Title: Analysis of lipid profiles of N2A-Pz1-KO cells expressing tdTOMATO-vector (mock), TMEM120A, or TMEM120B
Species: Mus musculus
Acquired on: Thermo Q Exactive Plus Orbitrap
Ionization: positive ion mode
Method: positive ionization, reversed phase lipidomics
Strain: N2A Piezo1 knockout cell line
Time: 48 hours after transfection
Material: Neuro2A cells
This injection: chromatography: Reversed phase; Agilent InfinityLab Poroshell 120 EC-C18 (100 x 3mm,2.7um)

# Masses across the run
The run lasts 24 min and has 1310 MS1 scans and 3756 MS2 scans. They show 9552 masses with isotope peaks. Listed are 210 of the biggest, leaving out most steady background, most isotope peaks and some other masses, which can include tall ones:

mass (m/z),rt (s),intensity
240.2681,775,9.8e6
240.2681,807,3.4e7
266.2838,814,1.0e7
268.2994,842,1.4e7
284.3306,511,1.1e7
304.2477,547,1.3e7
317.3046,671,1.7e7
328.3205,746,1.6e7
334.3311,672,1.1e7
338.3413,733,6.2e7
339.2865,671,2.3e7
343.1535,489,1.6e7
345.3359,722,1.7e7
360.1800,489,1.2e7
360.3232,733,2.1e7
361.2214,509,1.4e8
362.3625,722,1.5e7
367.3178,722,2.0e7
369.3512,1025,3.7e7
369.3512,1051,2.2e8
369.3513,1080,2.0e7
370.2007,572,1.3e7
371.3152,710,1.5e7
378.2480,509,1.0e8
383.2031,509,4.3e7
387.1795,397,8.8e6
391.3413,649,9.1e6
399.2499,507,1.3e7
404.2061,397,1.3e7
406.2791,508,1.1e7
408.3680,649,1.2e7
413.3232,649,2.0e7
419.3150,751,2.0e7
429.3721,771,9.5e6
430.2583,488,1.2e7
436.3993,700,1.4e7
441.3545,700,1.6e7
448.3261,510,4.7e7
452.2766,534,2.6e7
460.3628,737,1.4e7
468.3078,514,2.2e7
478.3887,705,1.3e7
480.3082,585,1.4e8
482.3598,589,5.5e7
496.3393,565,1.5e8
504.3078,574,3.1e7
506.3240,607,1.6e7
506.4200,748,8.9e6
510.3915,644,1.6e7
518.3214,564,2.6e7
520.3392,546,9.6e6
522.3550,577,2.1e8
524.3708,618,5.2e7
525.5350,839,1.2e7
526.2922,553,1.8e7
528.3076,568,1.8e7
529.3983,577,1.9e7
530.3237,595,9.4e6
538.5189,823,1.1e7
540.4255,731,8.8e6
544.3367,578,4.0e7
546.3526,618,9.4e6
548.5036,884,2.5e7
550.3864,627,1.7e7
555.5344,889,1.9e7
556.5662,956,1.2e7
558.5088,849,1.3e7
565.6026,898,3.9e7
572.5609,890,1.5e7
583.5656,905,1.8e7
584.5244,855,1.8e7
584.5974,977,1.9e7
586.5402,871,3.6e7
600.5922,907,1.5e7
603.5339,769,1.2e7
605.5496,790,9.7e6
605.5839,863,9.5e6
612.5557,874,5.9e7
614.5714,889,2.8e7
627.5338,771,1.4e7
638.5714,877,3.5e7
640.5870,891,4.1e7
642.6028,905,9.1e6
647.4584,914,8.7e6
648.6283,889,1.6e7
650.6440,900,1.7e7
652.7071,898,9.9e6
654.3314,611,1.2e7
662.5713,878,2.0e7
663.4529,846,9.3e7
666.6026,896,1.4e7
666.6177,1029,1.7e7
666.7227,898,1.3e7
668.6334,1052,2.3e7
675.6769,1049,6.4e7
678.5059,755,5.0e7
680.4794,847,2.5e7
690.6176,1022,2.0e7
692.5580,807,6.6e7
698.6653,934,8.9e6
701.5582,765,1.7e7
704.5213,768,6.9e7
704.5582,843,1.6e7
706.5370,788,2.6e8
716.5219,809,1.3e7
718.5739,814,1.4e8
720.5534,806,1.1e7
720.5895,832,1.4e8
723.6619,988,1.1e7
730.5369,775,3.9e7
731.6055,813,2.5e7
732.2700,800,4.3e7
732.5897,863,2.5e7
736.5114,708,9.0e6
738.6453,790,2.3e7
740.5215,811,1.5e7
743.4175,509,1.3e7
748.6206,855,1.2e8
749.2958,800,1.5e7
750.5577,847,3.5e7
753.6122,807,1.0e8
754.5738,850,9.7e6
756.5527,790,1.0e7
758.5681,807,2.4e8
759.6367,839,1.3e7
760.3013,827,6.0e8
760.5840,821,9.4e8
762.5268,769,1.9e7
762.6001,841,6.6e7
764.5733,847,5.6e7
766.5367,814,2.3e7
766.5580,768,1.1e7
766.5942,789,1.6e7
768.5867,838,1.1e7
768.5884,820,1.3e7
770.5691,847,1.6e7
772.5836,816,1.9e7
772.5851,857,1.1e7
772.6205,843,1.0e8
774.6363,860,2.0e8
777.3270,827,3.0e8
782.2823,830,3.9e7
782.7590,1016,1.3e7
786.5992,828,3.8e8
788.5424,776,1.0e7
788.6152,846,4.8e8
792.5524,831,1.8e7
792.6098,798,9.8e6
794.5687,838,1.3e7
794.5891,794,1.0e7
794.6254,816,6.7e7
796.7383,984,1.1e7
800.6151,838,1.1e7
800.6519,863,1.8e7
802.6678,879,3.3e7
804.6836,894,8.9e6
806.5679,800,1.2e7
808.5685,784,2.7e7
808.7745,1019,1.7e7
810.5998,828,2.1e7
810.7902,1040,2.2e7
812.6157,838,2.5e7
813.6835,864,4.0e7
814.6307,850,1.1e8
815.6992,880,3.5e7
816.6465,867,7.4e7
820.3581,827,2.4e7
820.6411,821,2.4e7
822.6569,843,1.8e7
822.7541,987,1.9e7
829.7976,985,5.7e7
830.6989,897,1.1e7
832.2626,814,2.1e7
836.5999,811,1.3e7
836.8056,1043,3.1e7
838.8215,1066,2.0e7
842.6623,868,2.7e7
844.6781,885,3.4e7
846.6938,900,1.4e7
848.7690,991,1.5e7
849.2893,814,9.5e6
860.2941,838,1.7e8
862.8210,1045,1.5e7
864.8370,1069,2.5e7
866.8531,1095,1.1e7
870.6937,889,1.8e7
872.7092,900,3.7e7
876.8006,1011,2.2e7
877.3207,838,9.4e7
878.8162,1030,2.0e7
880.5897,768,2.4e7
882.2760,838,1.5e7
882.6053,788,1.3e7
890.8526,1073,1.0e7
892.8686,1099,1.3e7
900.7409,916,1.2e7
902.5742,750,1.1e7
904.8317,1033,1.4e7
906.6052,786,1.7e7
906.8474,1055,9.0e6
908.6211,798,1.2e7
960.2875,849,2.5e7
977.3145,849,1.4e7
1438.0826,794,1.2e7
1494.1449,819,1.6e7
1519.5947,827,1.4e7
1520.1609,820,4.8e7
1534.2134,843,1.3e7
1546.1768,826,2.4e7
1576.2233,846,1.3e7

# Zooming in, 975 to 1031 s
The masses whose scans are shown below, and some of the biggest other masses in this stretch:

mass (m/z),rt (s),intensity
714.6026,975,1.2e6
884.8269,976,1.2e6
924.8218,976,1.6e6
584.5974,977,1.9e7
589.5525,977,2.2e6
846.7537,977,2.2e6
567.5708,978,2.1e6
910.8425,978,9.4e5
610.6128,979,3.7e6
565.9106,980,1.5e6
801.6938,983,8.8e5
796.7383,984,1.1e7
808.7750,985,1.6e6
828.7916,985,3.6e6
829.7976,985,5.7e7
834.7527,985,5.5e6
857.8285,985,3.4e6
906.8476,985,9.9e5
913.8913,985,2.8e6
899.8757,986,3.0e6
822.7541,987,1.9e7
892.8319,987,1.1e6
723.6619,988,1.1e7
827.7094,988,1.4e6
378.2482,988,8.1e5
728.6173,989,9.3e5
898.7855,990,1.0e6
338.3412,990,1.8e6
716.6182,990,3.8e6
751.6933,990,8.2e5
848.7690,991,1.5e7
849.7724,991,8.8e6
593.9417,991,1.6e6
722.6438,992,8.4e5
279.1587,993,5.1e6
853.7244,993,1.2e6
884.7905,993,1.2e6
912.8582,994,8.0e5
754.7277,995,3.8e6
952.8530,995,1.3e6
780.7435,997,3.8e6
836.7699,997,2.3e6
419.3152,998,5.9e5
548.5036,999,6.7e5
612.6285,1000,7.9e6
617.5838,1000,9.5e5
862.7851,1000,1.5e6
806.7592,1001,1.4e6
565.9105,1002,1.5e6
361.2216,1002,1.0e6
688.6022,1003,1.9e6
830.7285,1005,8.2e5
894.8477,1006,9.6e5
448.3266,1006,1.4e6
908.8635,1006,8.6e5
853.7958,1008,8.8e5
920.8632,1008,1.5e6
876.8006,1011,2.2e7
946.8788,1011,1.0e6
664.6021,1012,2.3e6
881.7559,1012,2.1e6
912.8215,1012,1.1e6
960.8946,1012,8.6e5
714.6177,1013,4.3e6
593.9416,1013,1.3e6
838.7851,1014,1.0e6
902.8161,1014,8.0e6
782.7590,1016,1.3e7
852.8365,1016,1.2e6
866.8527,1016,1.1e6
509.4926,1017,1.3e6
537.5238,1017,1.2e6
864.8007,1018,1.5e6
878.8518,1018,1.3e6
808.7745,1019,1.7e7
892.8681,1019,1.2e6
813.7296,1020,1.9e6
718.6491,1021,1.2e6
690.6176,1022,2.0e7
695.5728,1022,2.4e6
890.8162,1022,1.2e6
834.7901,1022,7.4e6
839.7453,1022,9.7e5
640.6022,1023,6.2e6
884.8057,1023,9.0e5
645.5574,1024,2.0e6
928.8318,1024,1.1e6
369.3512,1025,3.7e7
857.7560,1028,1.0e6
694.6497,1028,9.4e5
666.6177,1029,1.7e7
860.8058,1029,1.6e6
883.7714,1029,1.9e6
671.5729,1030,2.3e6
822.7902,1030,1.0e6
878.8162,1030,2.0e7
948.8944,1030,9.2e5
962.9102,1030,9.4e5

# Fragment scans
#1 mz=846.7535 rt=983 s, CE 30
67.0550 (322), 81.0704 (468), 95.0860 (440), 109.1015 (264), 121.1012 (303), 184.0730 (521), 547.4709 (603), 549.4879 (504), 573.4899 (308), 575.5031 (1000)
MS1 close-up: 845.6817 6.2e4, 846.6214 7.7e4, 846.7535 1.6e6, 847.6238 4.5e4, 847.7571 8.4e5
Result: Lipid: TG 50:3 (C53H96O6, [M+NH4]+).
Annotated peaks:
  573.4899 = C37H65O4+
  549.4879 = C35H65O4+
  121.1012 = C9H13+
  109.1015 = C8H13+
  95.0860 = C7H11+
  81.0704 = C6H9+
  67.0550 = C5H7+

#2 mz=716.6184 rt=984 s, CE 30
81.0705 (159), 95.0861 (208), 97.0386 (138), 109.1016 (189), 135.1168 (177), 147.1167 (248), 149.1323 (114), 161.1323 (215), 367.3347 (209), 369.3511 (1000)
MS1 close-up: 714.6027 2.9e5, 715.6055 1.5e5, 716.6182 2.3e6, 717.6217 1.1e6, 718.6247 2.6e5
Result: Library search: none. No confident formula. Fragments with one fitting formula: 135.1168 C10H15+, 109.1016 C8H13+, 95.0861 C7H11+, 81.0705 C6H9+.

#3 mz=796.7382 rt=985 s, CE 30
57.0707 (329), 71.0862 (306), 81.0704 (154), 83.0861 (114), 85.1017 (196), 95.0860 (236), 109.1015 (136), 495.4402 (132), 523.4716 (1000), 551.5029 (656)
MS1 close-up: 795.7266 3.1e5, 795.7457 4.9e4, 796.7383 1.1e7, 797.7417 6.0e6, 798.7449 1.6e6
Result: triacylglycerol; TG 46:0; C49H94O6; [M+NH4]+.
Annotated peaks:
  109.1015 = C8H13+
  95.0860 = C7H11+
  85.1017 = C6H13+
  83.0861 = C6H11+
  81.0704 = C6H9+
  71.0862 = C5H11+
  57.0707 = C4H9+

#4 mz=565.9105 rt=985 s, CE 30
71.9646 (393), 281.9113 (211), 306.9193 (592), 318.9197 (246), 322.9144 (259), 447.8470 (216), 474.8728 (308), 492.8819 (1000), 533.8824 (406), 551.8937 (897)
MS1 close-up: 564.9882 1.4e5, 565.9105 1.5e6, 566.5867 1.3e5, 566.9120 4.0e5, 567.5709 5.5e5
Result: Reads as inorganic or metal-containing ion.

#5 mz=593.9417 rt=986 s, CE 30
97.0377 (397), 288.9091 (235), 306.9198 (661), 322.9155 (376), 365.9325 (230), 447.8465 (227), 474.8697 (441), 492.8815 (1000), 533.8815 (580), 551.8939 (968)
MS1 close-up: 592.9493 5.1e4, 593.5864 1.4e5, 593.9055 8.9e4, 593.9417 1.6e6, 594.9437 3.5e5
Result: Reads as inorganic or metal-containing ion.

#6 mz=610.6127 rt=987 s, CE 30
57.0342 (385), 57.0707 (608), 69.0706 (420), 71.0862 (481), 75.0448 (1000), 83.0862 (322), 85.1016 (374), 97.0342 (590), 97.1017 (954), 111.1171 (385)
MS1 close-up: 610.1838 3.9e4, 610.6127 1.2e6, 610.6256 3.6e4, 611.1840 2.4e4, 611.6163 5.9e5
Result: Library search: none. No confident formula. Fragments with one fitting formula: 111.1171 C8H15+, 97.1017 C7H13+, 85.1016 C6H13+, 83.0862 C6H11+.

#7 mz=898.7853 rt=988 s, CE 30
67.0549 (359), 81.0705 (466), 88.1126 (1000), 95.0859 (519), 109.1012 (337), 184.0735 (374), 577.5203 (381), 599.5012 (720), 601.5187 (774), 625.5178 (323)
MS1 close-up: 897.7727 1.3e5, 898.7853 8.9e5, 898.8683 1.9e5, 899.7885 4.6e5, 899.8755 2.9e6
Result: The ion is best explained as C57H104NO6+.
Annotated peaks:
  577.5203 = C37H69O4+
  109.1012 = C8H13+
  95.0859 = C7H11+
  88.1126 = C5H14N+
  81.0705 = C6H9+
  67.0549 = C5H7+

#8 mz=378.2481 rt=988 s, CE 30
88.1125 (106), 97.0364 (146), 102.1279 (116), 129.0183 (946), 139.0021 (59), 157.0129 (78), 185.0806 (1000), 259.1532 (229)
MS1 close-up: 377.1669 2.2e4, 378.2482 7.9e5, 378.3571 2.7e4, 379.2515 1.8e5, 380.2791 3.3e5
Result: [M+NH4]+ of C18H32O7; probably Tributyl citrate, CCCCOC(=O)CC(O)(CC(=O)OCCCC)C(=O)OCCCC or a near isomer.
Structure candidates for C18H32O7 [M+NH4]+, most likely first:
  Tributyl citrate, CCCCOC(=O)CC(O)(CC(=O)OCCCC)C(=O)OCCCC, p=0.39
  tris(2-methylpropyl) 2-hydroxypropane-1,2,3-tricarboxylate, CC(C)COC(=O)CC(O)(CC(=O)OCC(C)C)C(=O)OCC(C)C, p=0.04
  none of these, p=0.57
Annotated peaks:
  185.0806 = C9H13O4+
  157.0129 = C6H5O5+
  129.0183 = C5H5O4+

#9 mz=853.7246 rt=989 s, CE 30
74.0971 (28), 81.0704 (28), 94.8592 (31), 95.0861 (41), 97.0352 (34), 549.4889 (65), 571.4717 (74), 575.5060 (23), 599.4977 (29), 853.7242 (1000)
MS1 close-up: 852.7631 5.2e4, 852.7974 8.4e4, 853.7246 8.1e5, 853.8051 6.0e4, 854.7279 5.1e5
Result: Tentative composition C53H98NaO6+.

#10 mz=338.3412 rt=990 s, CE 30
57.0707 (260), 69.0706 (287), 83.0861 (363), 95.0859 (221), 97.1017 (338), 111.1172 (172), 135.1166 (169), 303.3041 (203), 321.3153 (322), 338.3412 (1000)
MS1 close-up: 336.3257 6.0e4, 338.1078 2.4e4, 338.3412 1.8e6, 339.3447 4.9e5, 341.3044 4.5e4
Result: Probably FA 22:1 amide, C22H43NO, as [M+H]+.
Annotated peaks:
  338.3412 = precursor
  321.3153 = C22H41O+ (loss of NH3)
  135.1166 = C10H15+
  111.1172 = C8H15+
  97.1017 = C7H13+
  95.0859 = C7H11+
  83.0861 = C6H11+
  69.0706 = C5H9+
  57.0707 = C4H9+

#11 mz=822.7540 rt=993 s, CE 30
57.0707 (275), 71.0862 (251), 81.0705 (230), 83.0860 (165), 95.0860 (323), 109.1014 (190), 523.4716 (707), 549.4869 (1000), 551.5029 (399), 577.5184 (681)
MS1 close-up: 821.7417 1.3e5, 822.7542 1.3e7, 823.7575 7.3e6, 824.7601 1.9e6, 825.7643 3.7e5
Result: Lipid: TG 48:1 (C51H96O6, [M+NH4]+).
Annotated peaks:
  109.1014 = C8H13+
  95.0860 = C7H11+
  83.0860 = C6H11+
  81.0705 = C6H9+
  71.0862 = C5H11+
  57.0707 = C4H9+

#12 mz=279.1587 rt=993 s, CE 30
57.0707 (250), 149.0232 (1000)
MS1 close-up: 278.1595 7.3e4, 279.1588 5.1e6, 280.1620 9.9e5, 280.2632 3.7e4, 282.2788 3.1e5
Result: Ion C16H23O4+, likely [M+H]+ of C16H22O4; structure open.
Annotated peaks:
  149.0232 = C8H5O3+
  57.0707 = C4H9+

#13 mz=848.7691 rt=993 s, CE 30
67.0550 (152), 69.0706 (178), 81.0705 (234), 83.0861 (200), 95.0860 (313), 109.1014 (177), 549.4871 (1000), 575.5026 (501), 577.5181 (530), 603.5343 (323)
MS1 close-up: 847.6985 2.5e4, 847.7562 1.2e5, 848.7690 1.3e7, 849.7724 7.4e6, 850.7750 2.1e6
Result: Lipid: TG 50:2 (C53H98O6, [M+NH4]+).
Annotated peaks:
  109.1014 = C8H13+
  95.0860 = C7H11+
  83.0861 = C6H11+
  81.0705 = C6H9+
  69.0706 = C5H9+
  67.0550 = C5H7+

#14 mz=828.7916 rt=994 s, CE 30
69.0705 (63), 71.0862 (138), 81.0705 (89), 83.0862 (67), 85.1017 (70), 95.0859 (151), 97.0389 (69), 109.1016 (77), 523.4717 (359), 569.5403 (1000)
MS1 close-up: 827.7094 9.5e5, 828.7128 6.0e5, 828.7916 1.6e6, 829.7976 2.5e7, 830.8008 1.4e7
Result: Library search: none. No confident formula. Fragments with one fitting formula: 109.1016 C8H13+, 95.0859 C7H11+, 85.1017 C6H13+, 83.0862 C6H11+, 81.0705 C6H9+, 69.0705 C5H9+.

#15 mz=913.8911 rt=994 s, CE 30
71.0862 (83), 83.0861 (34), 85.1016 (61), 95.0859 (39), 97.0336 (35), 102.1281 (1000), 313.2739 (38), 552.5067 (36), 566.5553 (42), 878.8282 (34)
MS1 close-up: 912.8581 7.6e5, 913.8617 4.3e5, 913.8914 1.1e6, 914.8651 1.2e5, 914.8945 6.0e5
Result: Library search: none. No confident formula. Fragments with one fitting formula: 102.1281 C6H16N+, 85.1016 C6H13+.

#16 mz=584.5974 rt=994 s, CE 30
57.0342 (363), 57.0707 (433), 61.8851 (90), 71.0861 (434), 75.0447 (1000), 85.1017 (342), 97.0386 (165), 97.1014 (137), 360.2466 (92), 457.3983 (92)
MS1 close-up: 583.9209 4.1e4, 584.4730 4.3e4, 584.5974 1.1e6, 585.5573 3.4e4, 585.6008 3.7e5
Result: Tentative composition C37H78NO3+. This ion alone may not settle the call.
Annotated peaks:
  97.1014 = C7H13+
  85.1017 = C6H13+
  75.0447 = C3H7O2+
  71.0861 = C5H11+
  57.0707 = C4H9+
  57.0342 = C3H5O+

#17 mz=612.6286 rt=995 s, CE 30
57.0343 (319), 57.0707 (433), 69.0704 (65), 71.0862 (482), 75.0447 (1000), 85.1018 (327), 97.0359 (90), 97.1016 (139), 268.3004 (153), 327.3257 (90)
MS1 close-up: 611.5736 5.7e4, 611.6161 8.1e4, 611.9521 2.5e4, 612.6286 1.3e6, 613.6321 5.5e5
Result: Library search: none. No confident formula. Fragments with one fitting formula: 97.1016 C7H13+, 85.1018 C6H13+, 75.0447 C3H7O2+, 69.0704 C5H9+.

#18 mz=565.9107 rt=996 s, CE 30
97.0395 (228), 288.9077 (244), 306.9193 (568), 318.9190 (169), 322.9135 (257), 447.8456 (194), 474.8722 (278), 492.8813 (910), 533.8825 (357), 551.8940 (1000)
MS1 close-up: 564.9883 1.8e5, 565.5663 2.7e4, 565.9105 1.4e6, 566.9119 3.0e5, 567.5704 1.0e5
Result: Reads as inorganic or metal-containing ion.

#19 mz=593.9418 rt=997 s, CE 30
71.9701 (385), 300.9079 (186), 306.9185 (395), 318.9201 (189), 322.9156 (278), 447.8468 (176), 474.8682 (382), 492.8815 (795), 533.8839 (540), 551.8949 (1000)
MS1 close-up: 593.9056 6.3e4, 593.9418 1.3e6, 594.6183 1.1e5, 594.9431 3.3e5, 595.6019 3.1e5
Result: Reads as inorganic or metal-containing ion.

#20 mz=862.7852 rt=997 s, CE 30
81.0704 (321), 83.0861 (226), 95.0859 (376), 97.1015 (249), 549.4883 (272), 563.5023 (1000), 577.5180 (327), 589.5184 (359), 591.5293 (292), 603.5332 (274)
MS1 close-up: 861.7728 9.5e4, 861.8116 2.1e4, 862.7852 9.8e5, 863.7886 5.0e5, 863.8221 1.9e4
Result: triacylglycerol; TG 51:2; C54H100O6; [M+NH4]+.
Annotated peaks:
  549.4883 = C35H65O4+
  97.1015 = C7H13+
  95.0859 = C7H11+
  83.0861 = C6H11+
  81.0704 = C6H9+

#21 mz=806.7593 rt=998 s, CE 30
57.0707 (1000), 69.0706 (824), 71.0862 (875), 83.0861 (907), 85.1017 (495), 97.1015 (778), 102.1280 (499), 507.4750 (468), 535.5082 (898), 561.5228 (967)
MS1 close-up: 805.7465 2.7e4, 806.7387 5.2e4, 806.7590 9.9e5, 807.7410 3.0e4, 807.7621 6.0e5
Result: Ion formula C51H100NO5+; adduct and structure open. Class: Glycerolipids.
Annotated peaks:
  97.1015 = C7H13+
  85.1017 = C6H13+
  83.0861 = C6H11+
  71.0862 = C5H11+
  69.0706 = C5H9+
  57.0707 = C4H9+

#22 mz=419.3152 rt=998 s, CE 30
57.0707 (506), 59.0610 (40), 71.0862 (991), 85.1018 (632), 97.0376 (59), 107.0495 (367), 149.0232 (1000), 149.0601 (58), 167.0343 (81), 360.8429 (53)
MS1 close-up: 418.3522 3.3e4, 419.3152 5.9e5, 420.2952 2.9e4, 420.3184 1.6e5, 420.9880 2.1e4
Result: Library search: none. No confident formula. Fragments with one fitting formula: 149.0232 C8H5O3+, 107.0495 C7H7O+, 85.1018 C6H13+. Possible markers: 149.0232 (phthalate).

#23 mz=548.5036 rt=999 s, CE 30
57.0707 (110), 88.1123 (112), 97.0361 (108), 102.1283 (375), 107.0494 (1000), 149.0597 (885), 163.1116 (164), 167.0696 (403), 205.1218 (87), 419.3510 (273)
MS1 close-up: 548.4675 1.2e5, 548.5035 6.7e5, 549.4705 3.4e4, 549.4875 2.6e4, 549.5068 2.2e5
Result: Ion formula C35H66NO3+; adduct and structure open.
Annotated peaks:
  163.1116 = C11H15O+
  149.0597 = C9H9O2+
  107.0494 = C7H7O+
  57.0707 = C4H9+

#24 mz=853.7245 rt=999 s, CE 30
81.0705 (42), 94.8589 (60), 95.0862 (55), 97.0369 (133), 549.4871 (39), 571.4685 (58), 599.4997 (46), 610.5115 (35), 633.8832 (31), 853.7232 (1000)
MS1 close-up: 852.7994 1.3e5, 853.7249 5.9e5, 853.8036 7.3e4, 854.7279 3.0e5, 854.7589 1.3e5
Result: Appears at about the same time as scan 13, and the two masses fit one molecule, C53H98O6, as [M+NH4]+ there and [M+Na]+ here. That would make the ion C53H98NaO6+.

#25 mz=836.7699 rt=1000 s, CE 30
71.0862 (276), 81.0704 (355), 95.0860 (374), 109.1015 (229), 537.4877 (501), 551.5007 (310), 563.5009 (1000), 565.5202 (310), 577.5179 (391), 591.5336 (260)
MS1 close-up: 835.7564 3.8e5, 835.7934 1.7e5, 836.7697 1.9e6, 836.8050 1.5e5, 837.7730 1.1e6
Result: [M+NH4]+ of TG 49:1, C52H98O6 (rule-based lipid annotation).
Annotated peaks:
  565.5202 = C36H69O4+
  537.4877 = C34H65O4+
  109.1015 = C8H13+
  95.0860 = C7H11+
  81.0704 = C6H9+
  71.0862 = C5H11+

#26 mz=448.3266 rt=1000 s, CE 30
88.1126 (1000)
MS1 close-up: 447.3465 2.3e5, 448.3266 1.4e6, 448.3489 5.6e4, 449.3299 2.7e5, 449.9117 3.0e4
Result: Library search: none. Tentative formulas, best first: C23H46NO7+, score 0.86. Fragments with one fitting formula: 88.1126 C5H14N+.

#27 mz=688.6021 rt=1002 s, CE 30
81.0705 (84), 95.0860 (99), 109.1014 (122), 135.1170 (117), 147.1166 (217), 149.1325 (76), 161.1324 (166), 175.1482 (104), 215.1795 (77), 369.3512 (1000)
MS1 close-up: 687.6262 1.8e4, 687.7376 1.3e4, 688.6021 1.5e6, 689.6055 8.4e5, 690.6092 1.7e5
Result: Lipid: CE 20:5 (C47H74O2, [M+NH4]+). The chain is known only by its carbons and double bonds.
Annotated peaks:
  215.1795 = C16H23+
  175.1482 = C13H19+
  161.1324 = C12H17+
  149.1325 = C11H17+
  147.1166 = C11H15+
  135.1170 = C10H15+
  109.1014 = C8H13+
  95.0860 = C7H11+
  81.0705 = C6H9+

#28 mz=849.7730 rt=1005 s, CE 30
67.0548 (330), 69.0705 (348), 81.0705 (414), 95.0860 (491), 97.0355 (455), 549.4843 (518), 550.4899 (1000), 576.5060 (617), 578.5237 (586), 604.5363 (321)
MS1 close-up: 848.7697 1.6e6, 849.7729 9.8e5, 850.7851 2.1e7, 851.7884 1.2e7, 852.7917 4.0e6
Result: Ion formula C53H102NO6+; adduct and structure open. The selected precursor is its M+1 isotope peak.

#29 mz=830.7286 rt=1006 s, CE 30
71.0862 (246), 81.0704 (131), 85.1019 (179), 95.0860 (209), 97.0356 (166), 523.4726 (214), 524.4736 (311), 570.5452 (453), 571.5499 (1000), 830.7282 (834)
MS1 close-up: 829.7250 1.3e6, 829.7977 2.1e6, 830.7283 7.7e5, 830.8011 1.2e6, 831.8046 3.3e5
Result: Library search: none. No confident formula. Fragments with one fitting formula: 95.0860 C7H11+, 85.1019 C6H13+, 81.0704 C6H9+. The spectrum may be mixed.

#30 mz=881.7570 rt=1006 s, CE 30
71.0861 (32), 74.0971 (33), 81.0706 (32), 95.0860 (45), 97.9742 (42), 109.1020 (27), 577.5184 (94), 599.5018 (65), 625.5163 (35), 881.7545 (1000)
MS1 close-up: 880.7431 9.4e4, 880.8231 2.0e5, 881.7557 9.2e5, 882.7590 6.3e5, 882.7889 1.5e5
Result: Tentative composition C55H102NaO6+.
Annotated peaks:
  881.7545 = precursor
  599.5018 = C37H68NaO4+
  577.5184 = C35H70NaO4+
  109.1020 = C8H13+
  95.0860 = C7H11+
  81.0706 = C6H9+
  71.0861 = C5H11+

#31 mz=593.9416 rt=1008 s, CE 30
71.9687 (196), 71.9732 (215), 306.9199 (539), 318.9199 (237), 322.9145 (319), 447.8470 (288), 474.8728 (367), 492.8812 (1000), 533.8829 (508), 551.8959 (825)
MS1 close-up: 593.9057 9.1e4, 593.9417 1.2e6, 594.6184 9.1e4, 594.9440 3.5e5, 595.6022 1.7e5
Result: Reads as inorganic or metal-containing ion.

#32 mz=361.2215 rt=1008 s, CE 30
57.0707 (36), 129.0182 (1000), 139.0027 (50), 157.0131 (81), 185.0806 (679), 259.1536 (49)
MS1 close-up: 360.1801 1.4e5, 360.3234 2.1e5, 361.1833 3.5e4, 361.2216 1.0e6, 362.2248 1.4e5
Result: Tributyl citrate, C18H32O7, [M+H]+, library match (level 2). SMILES CCCCOC(=O)CC(O)(CC(=O)OCCCC)C(=O)OCCCC.
Annotated peaks:
  185.0806 = C9H13O4+
  157.0131 = C6H5O5+
  129.0182 = C5H5O4+
  57.0707 = C4H9+ (*CCCC)

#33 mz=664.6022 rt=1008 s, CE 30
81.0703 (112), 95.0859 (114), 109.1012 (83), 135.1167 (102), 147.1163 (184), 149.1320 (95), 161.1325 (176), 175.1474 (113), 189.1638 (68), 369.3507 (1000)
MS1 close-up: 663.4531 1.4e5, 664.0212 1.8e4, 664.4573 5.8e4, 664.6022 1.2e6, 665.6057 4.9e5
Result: Fragments are those of a cholesteryl ester. Mass fits CE 18:3, C45H74O2, as [M+NH4]+. Double-bond position and branching are not determined.
Annotated peaks:
  189.1638 = C14H21+
  161.1325 = C12H17+
  149.1320 = C11H17+
  147.1163 = C11H15+
  135.1167 = C10H15+
  109.1012 = C8H13+
  95.0859 = C7H11+
  81.0703 = C6H9+

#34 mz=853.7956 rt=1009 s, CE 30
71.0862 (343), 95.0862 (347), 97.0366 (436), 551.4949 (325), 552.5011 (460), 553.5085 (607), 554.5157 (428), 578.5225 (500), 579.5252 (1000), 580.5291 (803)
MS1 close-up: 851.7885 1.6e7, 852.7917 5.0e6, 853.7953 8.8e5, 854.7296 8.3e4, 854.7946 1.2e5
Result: Ion formula C52H105N2O6+; adduct and structure open. This ion alone may not settle the call.
Annotated peaks:
  554.5157 = C34H68NO4+
  552.5011 = C34H66NO4+
  95.0862 = C7H11+
  71.0862 = C5H11+

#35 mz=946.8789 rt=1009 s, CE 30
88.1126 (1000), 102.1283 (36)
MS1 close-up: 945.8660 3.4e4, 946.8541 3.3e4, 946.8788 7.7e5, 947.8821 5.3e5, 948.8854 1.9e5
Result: Ion formula C60H116NO6+; adduct and structure open. Class: Glycerolipids.

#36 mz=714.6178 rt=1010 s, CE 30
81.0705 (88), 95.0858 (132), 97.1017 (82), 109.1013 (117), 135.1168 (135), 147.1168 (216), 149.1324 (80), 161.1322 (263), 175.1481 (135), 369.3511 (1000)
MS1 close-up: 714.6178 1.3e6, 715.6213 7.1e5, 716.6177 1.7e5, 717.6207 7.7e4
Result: Lipid: CE 22:6 (C49H76O2, [M+NH4]+).
Annotated peaks:
  175.1481 = C13H19+
  161.1322 = C12H17+
  149.1324 = C11H17+
  147.1168 = C11H15+
  135.1168 = C10H15+
  109.1013 = C8H13+
  97.1017 = C7H13+
  95.0858 = C7H11+
  81.0705 = C6H9+

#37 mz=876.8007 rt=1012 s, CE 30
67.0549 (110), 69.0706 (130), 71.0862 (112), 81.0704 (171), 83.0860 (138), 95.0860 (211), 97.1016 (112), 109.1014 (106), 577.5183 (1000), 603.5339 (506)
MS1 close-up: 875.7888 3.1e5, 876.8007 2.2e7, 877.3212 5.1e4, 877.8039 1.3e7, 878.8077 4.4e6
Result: Lipid: TG 52:2 (C55H102O6, [M+NH4]+).
Annotated peaks:
  109.1014 = C8H13+
  97.1016 = C7H13+
  95.0860 = C7H11+
  83.0860 = C6H11+
  81.0704 = C6H9+
  71.0862 = C5H11+
  69.0706 = C5H9+
  67.0549 = C5H7+

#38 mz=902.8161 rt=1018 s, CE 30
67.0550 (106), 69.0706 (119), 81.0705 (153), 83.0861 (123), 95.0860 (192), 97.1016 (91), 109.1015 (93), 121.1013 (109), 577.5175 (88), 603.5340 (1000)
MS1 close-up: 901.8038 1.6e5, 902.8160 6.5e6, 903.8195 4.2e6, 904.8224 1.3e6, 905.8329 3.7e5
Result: Level 3: TG 54:3 | C57H104O6 | [M+NH4]+.
Annotated peaks:
  121.1013 = C9H13+
  109.1015 = C8H13+
  97.1016 = C7H13+
  95.0860 = C7H11+
  83.0861 = C6H11+
  81.0705 = C6H9+
  69.0706 = C5H9+
  67.0550 = C5H7+

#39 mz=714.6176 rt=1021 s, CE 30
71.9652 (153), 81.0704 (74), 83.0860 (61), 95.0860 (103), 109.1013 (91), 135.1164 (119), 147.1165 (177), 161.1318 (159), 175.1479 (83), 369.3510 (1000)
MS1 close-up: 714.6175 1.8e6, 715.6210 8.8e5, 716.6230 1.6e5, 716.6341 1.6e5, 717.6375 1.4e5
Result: Level 3: CE 22:6 | C49H76O2 | [M+NH4]+.
Annotated peaks:
  175.1479 = C13H19+
  147.1165 = C11H15+
  135.1164 = C10H15+
  109.1013 = C8H13+
  95.0860 = C7H11+
  83.0860 = C6H11+
  81.0704 = C6H9+

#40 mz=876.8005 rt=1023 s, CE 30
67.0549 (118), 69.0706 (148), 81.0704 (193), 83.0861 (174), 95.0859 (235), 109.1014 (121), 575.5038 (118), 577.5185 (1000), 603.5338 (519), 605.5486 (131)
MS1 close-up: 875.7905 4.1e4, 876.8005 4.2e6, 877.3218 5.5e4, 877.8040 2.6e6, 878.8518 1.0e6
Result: [M+NH4]+ of TG 52:2, C55H102O6 (rule-based lipid annotation).
Annotated peaks:
  575.5038 = C37H67O4+
  109.1014 = C8H13+
  95.0859 = C7H11+
  83.0861 = C6H11+
  81.0704 = C6H9+
  69.0706 = C5H9+
  67.0549 = C5H7+

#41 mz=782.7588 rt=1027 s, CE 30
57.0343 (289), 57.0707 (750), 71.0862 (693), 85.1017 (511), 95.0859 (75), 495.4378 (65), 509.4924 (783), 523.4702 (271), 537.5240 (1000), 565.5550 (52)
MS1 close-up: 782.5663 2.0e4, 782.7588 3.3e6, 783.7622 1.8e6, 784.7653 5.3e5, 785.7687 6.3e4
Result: Ion C49H100NO5+, likely [M+NH4]+ of C49H96O5; structure open.
Annotated peaks:
  537.5240 = C35H69O3+
  95.0859 = C7H11+
  85.1017 = C6H13+
  71.0862 = C5H11+
  57.0707 = C4H9+
  57.0343 = C3H5O+

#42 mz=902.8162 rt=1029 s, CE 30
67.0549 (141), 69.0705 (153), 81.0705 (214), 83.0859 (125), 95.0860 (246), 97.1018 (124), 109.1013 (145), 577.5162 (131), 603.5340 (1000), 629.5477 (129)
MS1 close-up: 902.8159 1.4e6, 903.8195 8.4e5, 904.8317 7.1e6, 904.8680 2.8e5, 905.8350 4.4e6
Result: Level 3: TG 54:3 | C57H104O6 | [M+NH4]+.
Annotated peaks:
  109.1013 = C8H13+
  97.1018 = C7H13+
  95.0860 = C7H11+
  83.0859 = C6H11+
  81.0705 = C6H9+
  69.0705 = C5H9+
  67.0549 = C5H7+

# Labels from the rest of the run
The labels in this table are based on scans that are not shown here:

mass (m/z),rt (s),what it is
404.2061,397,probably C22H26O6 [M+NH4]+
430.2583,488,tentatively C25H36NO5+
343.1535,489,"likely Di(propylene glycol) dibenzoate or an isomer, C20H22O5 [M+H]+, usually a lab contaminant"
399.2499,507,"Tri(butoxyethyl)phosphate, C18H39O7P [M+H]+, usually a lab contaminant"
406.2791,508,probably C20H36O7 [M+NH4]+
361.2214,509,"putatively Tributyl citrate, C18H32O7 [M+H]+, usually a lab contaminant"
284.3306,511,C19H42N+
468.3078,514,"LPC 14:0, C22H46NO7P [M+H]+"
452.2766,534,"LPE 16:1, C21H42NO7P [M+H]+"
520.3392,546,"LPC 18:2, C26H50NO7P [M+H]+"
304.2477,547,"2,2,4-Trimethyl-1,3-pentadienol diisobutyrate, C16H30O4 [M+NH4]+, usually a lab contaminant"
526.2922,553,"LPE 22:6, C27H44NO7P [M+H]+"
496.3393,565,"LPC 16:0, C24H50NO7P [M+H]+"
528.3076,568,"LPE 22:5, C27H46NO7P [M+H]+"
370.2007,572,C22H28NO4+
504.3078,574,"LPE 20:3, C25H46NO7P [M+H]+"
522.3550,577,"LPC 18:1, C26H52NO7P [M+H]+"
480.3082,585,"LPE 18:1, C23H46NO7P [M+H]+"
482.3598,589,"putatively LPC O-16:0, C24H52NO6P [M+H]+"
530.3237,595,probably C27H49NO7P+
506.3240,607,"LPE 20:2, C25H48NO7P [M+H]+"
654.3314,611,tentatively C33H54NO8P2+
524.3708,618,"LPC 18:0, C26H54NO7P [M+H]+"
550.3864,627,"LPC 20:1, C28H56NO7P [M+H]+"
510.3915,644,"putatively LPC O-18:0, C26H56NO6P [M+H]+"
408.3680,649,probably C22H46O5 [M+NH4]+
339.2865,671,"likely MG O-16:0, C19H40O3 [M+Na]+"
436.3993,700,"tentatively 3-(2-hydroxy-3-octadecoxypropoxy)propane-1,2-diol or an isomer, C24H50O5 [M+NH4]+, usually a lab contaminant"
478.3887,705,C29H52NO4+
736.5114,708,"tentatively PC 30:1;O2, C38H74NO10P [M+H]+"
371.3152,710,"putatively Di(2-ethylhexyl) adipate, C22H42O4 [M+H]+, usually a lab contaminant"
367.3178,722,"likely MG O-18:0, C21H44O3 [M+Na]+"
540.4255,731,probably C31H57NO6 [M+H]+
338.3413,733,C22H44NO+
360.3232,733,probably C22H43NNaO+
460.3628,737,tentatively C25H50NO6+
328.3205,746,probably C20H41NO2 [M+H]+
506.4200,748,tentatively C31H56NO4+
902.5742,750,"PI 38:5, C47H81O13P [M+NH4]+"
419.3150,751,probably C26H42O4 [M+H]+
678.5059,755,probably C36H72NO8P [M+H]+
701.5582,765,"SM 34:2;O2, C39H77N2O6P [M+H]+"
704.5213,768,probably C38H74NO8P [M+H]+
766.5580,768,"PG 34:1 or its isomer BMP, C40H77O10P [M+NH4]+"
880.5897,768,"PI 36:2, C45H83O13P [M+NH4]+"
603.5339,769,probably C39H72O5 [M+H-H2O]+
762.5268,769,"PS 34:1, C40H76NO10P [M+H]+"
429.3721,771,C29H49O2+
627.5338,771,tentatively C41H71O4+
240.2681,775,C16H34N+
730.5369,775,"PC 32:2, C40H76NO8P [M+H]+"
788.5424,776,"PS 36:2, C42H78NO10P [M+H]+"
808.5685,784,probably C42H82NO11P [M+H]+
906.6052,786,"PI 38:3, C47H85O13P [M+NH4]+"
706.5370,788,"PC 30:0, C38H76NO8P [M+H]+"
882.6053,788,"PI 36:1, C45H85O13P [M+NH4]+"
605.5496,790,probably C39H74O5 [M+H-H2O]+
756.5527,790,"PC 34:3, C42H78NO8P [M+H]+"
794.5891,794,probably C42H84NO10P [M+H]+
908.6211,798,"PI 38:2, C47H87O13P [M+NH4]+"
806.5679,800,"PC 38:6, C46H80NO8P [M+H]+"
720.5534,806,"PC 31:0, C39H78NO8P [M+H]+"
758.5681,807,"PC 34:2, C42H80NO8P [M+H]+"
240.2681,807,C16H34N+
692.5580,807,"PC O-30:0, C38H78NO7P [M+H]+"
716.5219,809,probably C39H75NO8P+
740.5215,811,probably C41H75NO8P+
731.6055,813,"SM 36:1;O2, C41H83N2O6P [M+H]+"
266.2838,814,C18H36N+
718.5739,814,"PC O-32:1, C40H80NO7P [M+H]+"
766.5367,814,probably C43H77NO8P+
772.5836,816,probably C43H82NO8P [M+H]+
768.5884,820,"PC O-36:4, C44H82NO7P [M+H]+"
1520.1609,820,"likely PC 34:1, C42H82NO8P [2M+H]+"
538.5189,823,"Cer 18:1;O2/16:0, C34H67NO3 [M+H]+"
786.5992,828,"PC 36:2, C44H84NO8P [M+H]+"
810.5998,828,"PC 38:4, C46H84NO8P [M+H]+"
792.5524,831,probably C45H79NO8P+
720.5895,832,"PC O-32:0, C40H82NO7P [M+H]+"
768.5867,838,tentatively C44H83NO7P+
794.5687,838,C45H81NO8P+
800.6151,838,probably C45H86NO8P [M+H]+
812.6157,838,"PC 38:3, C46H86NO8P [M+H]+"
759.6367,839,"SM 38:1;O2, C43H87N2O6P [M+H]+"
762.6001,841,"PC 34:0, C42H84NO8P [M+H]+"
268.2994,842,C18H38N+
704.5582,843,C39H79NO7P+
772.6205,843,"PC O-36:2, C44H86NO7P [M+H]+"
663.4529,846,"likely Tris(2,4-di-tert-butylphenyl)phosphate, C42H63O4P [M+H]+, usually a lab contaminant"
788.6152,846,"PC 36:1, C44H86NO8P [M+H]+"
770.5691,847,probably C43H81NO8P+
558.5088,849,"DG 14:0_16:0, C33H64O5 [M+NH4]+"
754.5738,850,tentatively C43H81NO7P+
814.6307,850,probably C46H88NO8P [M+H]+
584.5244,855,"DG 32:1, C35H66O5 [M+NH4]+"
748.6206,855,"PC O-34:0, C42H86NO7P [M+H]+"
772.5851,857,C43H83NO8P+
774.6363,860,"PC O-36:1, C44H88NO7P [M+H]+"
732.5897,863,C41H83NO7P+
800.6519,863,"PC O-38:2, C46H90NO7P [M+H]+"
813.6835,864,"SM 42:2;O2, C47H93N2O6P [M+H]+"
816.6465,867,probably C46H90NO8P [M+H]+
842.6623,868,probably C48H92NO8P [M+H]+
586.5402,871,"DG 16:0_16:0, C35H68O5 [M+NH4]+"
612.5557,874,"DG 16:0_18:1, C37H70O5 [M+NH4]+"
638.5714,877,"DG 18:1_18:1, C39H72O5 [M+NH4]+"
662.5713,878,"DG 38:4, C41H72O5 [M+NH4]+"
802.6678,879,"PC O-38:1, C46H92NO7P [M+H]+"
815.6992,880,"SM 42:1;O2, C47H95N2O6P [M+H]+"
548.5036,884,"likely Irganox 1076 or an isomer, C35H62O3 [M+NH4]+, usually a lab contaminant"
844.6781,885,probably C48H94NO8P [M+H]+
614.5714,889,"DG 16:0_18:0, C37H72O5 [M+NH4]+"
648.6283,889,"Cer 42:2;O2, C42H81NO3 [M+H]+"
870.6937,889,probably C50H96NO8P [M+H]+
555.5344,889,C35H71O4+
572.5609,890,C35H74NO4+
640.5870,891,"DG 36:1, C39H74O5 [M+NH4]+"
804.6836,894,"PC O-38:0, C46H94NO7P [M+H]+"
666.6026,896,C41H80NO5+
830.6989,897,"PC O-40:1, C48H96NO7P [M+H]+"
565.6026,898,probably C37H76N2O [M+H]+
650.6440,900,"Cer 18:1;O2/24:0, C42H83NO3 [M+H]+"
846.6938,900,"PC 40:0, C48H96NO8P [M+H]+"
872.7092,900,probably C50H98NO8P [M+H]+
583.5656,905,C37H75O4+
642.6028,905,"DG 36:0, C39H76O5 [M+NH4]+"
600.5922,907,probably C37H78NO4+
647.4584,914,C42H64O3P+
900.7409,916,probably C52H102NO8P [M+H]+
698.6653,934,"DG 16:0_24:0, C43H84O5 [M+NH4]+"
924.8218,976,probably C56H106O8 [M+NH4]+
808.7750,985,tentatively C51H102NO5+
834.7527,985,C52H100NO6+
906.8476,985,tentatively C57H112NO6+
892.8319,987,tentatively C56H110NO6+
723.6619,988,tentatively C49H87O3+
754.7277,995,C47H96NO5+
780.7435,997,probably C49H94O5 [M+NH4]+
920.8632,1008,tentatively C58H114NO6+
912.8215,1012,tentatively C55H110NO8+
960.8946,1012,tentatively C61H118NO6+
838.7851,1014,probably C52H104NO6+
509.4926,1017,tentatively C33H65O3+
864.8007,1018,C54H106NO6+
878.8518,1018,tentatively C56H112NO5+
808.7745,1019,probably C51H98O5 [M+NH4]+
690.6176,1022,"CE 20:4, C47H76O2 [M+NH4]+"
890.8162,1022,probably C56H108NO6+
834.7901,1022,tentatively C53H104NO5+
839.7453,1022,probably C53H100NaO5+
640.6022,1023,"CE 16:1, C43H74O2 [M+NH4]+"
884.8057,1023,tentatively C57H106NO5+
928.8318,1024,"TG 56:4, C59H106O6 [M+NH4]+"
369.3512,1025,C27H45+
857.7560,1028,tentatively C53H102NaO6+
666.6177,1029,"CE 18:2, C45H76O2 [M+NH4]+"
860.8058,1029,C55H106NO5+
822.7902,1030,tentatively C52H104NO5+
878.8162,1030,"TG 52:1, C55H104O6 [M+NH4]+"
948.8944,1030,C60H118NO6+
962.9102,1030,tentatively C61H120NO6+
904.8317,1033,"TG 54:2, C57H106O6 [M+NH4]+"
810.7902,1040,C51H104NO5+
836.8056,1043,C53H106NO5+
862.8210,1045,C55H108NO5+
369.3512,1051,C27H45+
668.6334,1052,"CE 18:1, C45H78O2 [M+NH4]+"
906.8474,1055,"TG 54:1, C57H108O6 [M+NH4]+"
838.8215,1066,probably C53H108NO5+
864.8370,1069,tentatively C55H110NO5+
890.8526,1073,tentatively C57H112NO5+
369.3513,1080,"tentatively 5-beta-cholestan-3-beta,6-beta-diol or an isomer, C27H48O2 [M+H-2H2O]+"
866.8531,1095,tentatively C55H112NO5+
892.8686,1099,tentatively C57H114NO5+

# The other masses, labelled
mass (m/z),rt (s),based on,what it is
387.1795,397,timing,probably [M+H]+ of the molecule that gives 404.2061 (C22H26O6)
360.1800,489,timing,"probably [M+NH4]+ of the molecule that gives 343.1535 (likely Di(propylene glycol) dibenzoate or an isomer), usually a lab contaminant"
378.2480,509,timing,"probably [M+NH4]+ of the molecule that gives 361.2214 (putatively Tributyl citrate), usually a lab contaminant"
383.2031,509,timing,"probably [M+Na]+ of the molecule that gives 361.2214 (putatively Tributyl citrate), usually a lab contaminant"
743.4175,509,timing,"probably [2M+Na]+ of the molecule that gives 361.2214 (putatively Tributyl citrate), usually a lab contaminant"
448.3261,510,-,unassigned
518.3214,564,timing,probably [M+Na]+ of the molecule that gives 496.3393 (LPC 16:0)
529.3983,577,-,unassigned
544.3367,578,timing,probably [M+Na]+ of the molecule that gives 522.3550 (LPC 18:1)
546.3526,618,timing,probably [M+Na]+ of the molecule that gives 524.3708 (LPC 18:0)
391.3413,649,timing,probably [M+H]+ of the molecule that gives 408.3680 (C22H46O5)
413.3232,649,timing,probably [M+Na]+ of the molecule that gives 408.3680 (C22H46O5)
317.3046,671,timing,probably [M+H]+ of the molecule that gives 339.2865 (likely MG O-16:0)
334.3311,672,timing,probably [M+NH4]+ of the molecule that gives 339.2865 (likely MG O-16:0)
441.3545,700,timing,"probably [M+Na]+ of the molecule that gives 436.3993 (C24H50O5), usually a lab contaminant"
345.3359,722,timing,probably [M+H]+ of the molecule that gives 367.3178 (likely MG O-18:0)
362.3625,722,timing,probably [M+NH4]+ of the molecule that gives 367.3178 (likely MG O-18:0)
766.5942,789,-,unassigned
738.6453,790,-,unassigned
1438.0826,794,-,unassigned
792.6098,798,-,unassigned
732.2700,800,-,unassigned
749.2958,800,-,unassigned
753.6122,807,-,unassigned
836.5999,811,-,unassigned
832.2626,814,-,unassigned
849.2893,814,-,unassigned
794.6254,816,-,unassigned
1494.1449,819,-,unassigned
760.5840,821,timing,probably [M+H]+ of the molecule that gives 1520.1609 (likely PC 34:1)
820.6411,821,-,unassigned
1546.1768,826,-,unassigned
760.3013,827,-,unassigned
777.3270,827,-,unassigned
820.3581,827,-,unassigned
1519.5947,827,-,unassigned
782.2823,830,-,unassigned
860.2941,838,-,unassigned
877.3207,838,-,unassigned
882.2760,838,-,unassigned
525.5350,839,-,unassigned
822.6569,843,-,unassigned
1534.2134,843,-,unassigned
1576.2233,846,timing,probably [2M+H]+ of the molecule that gives 788.6152 (PC 36:1)
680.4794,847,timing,"probably [M+NH4]+ of the molecule that gives 663.4529 (likely Tris(2,4-di-tert-butylphenyl)phosphate), usually a lab contaminant"
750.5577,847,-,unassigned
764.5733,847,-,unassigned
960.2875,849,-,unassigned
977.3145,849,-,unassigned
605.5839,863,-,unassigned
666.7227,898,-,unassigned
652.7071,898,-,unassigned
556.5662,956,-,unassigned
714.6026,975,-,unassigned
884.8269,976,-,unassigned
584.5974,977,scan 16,"tentatively C37H78NO3+, which with 567.5708 and 589.5525 fits [M+NH4]+ of C37H74O3"
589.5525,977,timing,probably [M+Na]+ of the molecule that gives 584.5974 (tentatively C37H74O3)
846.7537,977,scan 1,"TG 50:3, C53H96O6 [M+NH4]+"
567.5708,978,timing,probably [M+H]+ of the molecule that gives 584.5974 (tentatively C37H74O3)
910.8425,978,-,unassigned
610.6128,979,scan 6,unassigned
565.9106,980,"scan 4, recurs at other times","probably an inorganic or metal-containing ion (perhaps background, or a peak's tail)"
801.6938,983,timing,probably [M+Na]+ of the molecule that gives 796.7383 (TG 46:0)
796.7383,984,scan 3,"TG 46:0, C49H94O6 [M+NH4]+"
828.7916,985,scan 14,unassigned
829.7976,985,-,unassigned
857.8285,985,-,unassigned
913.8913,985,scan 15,unassigned
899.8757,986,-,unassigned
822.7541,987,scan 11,"TG 48:1, C51H96O6 [M+NH4]+"
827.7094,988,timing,probably [M+Na]+ of the molecule that gives 822.7541 (TG 48:1)
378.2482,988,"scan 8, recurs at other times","likely Tributyl citrate or an isomer, C18H32O7 [M+NH4]+, usually a lab contaminant (perhaps background, or a peak's tail)"
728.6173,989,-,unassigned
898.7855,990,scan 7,C57H104NO6+
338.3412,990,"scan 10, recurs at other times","likely FA 22:1 amide, C22H43NO [M+H]+, usually a lab contaminant (perhaps background, or a peak's tail)"
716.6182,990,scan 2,unassigned
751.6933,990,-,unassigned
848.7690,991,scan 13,"TG 50:2, C53H98O6 [M+NH4]+"
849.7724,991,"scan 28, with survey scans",probably an isotope peak of 848.7690
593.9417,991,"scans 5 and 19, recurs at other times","probably an inorganic or metal-containing ion (perhaps background, or a peak's tail)"
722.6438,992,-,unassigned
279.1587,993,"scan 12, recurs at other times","probably C16H22O4 [M+H]+ (perhaps background, or a peak's tail)"
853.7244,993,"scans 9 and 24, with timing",probably [M+Na]+ of the molecule that gives 848.7690 (TG 50:2)
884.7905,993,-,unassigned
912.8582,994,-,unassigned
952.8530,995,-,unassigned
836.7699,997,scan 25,"TG 49:1, C52H98O6 [M+NH4]+"
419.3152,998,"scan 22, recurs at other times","unassigned (perhaps background, or a peak's tail)"
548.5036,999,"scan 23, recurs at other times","C35H66NO3+ (perhaps background, or a peak's tail)"
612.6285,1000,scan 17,unassigned
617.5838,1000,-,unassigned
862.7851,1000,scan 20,"TG 51:2, C54H100O6 [M+NH4]+"
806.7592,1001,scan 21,C51H100NO5+
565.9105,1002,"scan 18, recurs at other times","probably an inorganic or metal-containing ion (perhaps background, or a peak's tail)"
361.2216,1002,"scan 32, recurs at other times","putatively Tributyl citrate, C18H32O7 [M+H]+, usually a lab contaminant (perhaps background, or a peak's tail)"
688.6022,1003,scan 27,"CE 20:5, C47H74O2 [M+NH4]+"
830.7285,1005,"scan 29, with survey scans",probably an isotope peak of 829.7252
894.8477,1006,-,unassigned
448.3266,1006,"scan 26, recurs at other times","unassigned (perhaps background, or a peak's tail)"
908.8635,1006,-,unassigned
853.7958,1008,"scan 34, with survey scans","probably an isotope peak of 850.7852, and not the ion that its scan alone suggests"
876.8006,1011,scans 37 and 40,"TG 52:2, C55H102O6 [M+NH4]+"
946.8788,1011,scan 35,C60H116NO6+
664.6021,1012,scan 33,"CE 18:3, C45H74O2 [M+NH4]+"
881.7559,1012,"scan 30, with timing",probably [M+Na]+ of the molecule that gives 876.8006 (TG 52:2)
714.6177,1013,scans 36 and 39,"CE 22:6, C49H76O2 [M+NH4]+"
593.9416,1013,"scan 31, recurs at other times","probably an inorganic or metal-containing ion (perhaps background, or a peak's tail)"
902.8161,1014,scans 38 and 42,"TG 54:3, C57H104O6 [M+NH4]+"
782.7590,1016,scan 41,probably C49H96O5 [M+NH4]+
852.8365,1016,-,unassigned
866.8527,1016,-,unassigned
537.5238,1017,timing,probably an in-source fragment of the molecule that gives 782.7590 (C49H96O5)
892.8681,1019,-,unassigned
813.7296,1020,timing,probably [M+Na]+ of the molecule that gives 808.7745 (C51H98O5)
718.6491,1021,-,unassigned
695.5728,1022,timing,probably [M+Na]+ of the molecule that gives 690.6176 (CE 20:4)
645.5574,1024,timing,probably [M+Na]+ of the molecule that gives 640.6022 (CE 16:1)
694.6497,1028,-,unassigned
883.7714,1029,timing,probably [M+Na]+ of the molecule that gives 878.8162 (TG 52:1)
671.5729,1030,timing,probably [M+Na]+ of the molecule that gives 666.6177 (CE 18:2)
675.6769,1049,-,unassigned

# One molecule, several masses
- At 397 s, 2 masses probably come from one molecule, C22H26O6: 404.2061 [M+NH4]+ and 387.1795 [M+H]+.
- At 489 s, 2 masses probably come from one molecule, likely Di(propylene glycol) dibenzoate or an isomer (C20H22O5), usually a lab contaminant: 343.1535 [M+H]+ and 360.1800 [M+NH4]+.
- At 509 s, 4 masses probably come from one molecule, putatively Tributyl citrate (C18H32O7), usually a lab contaminant: 361.2214 [M+H]+, 383.2031 [M+Na]+, 378.2480 [M+NH4]+ and 743.4175 [2M+Na]+.
- At 565 s, 2 masses probably come from one molecule, LPC 16:0 (C24H50NO7P): 496.3393 [M+H]+ and 518.3214 [M+Na]+.
- At 577 s, 2 masses probably come from one molecule, LPC 18:1 (C26H52NO7P): 522.3550 [M+H]+ and 544.3367 [M+Na]+.
- At 618 s, 2 masses probably come from one molecule, LPC 18:0 (C26H54NO7P): 524.3708 [M+H]+ and 546.3526 [M+Na]+.
- At 649 s, 3 masses probably come from one molecule, C22H46O5: 408.3680 [M+NH4]+, 391.3413 [M+H]+ and 413.3232 [M+Na]+.
- At 671 s, 3 masses probably come from one molecule, likely MG O-16:0 (C19H40O3): 339.2865 [M+Na]+, 317.3046 [M+H]+ and 334.3311 [M+NH4]+.
- At 700 s, 2 masses probably come from one molecule, tentatively 3-(2-hydroxy-3-octadecoxypropoxy)propane-1,2-diol or an isomer (C24H50O5), usually a lab contaminant: 436.3993 [M+NH4]+ and 441.3545 [M+Na]+.
- At 722 s, 3 masses probably come from one molecule, likely MG O-18:0 (C21H44O3): 367.3178 [M+Na]+, 345.3359 [M+H]+ and 362.3625 [M+NH4]+.
- At 820 s, 2 masses probably come from one molecule, likely PC 34:1 (C42H82NO8P): 1520.1609 [2M+H]+ and 760.5840 [M+H]+.
- At 846 s, 2 masses probably come from one molecule, PC 36:1 (C44H86NO8P): 788.6152 [M+H]+ and 1576.2233 [2M+H]+.
- At 846 s, 2 masses probably come from one molecule, likely Tris(2,4-di-tert-butylphenyl)phosphate (C42H63O4P), usually a lab contaminant: 663.4529 [M+H]+ and 680.4794 [M+NH4]+.
- At 977 s, 3 masses probably come from one molecule, C37H74O3: 584.5974 [M+NH4]+, 567.5708 [M+H]+ and 589.5525 [M+Na]+.
- At 984 s, 2 masses probably come from one molecule, TG 46:0 (C49H94O6): 796.7383 [M+NH4]+ and 801.6938 [M+Na]+.
- At 987 s, 2 masses probably come from one molecule, TG 48:1 (C51H96O6): 822.7541 [M+NH4]+ and 827.7094 [M+Na]+.
- At 991 s, 2 masses probably come from one molecule, TG 50:2 (C53H98O6): 848.7690 [M+NH4]+ and 853.7244 [M+Na]+.
- At 1011 s, 2 masses probably come from one molecule, TG 52:2 (C55H102O6): 876.8006 [M+NH4]+ and 881.7559 [M+Na]+.
- At 1016 s, 2 masses probably come from one molecule, C49H96O5: 782.7590 [M+NH4]+ and 537.5238 fragment.
- At 1019 s, 2 masses probably come from one molecule, C51H98O5: 808.7745 [M+NH4]+ and 813.7296 [M+Na]+.
- At 1022 s, 2 masses probably come from one molecule, CE 20:4 (C47H76O2): 690.6176 [M+NH4]+ and 695.5728 [M+Na]+.
- At 1023 s, 2 masses probably come from one molecule, CE 16:1 (C43H74O2): 640.6022 [M+NH4]+ and 645.5574 [M+Na]+.
- At 1029 s, 2 masses probably come from one molecule, CE 18:2 (C45H76O2): 666.6177 [M+NH4]+ and 671.5729 [M+Na]+.
- At 1030 s, 2 masses probably come from one molecule, TG 52:1 (C55H104O6): 878.8162 [M+NH4]+ and 883.7714 [M+Na]+.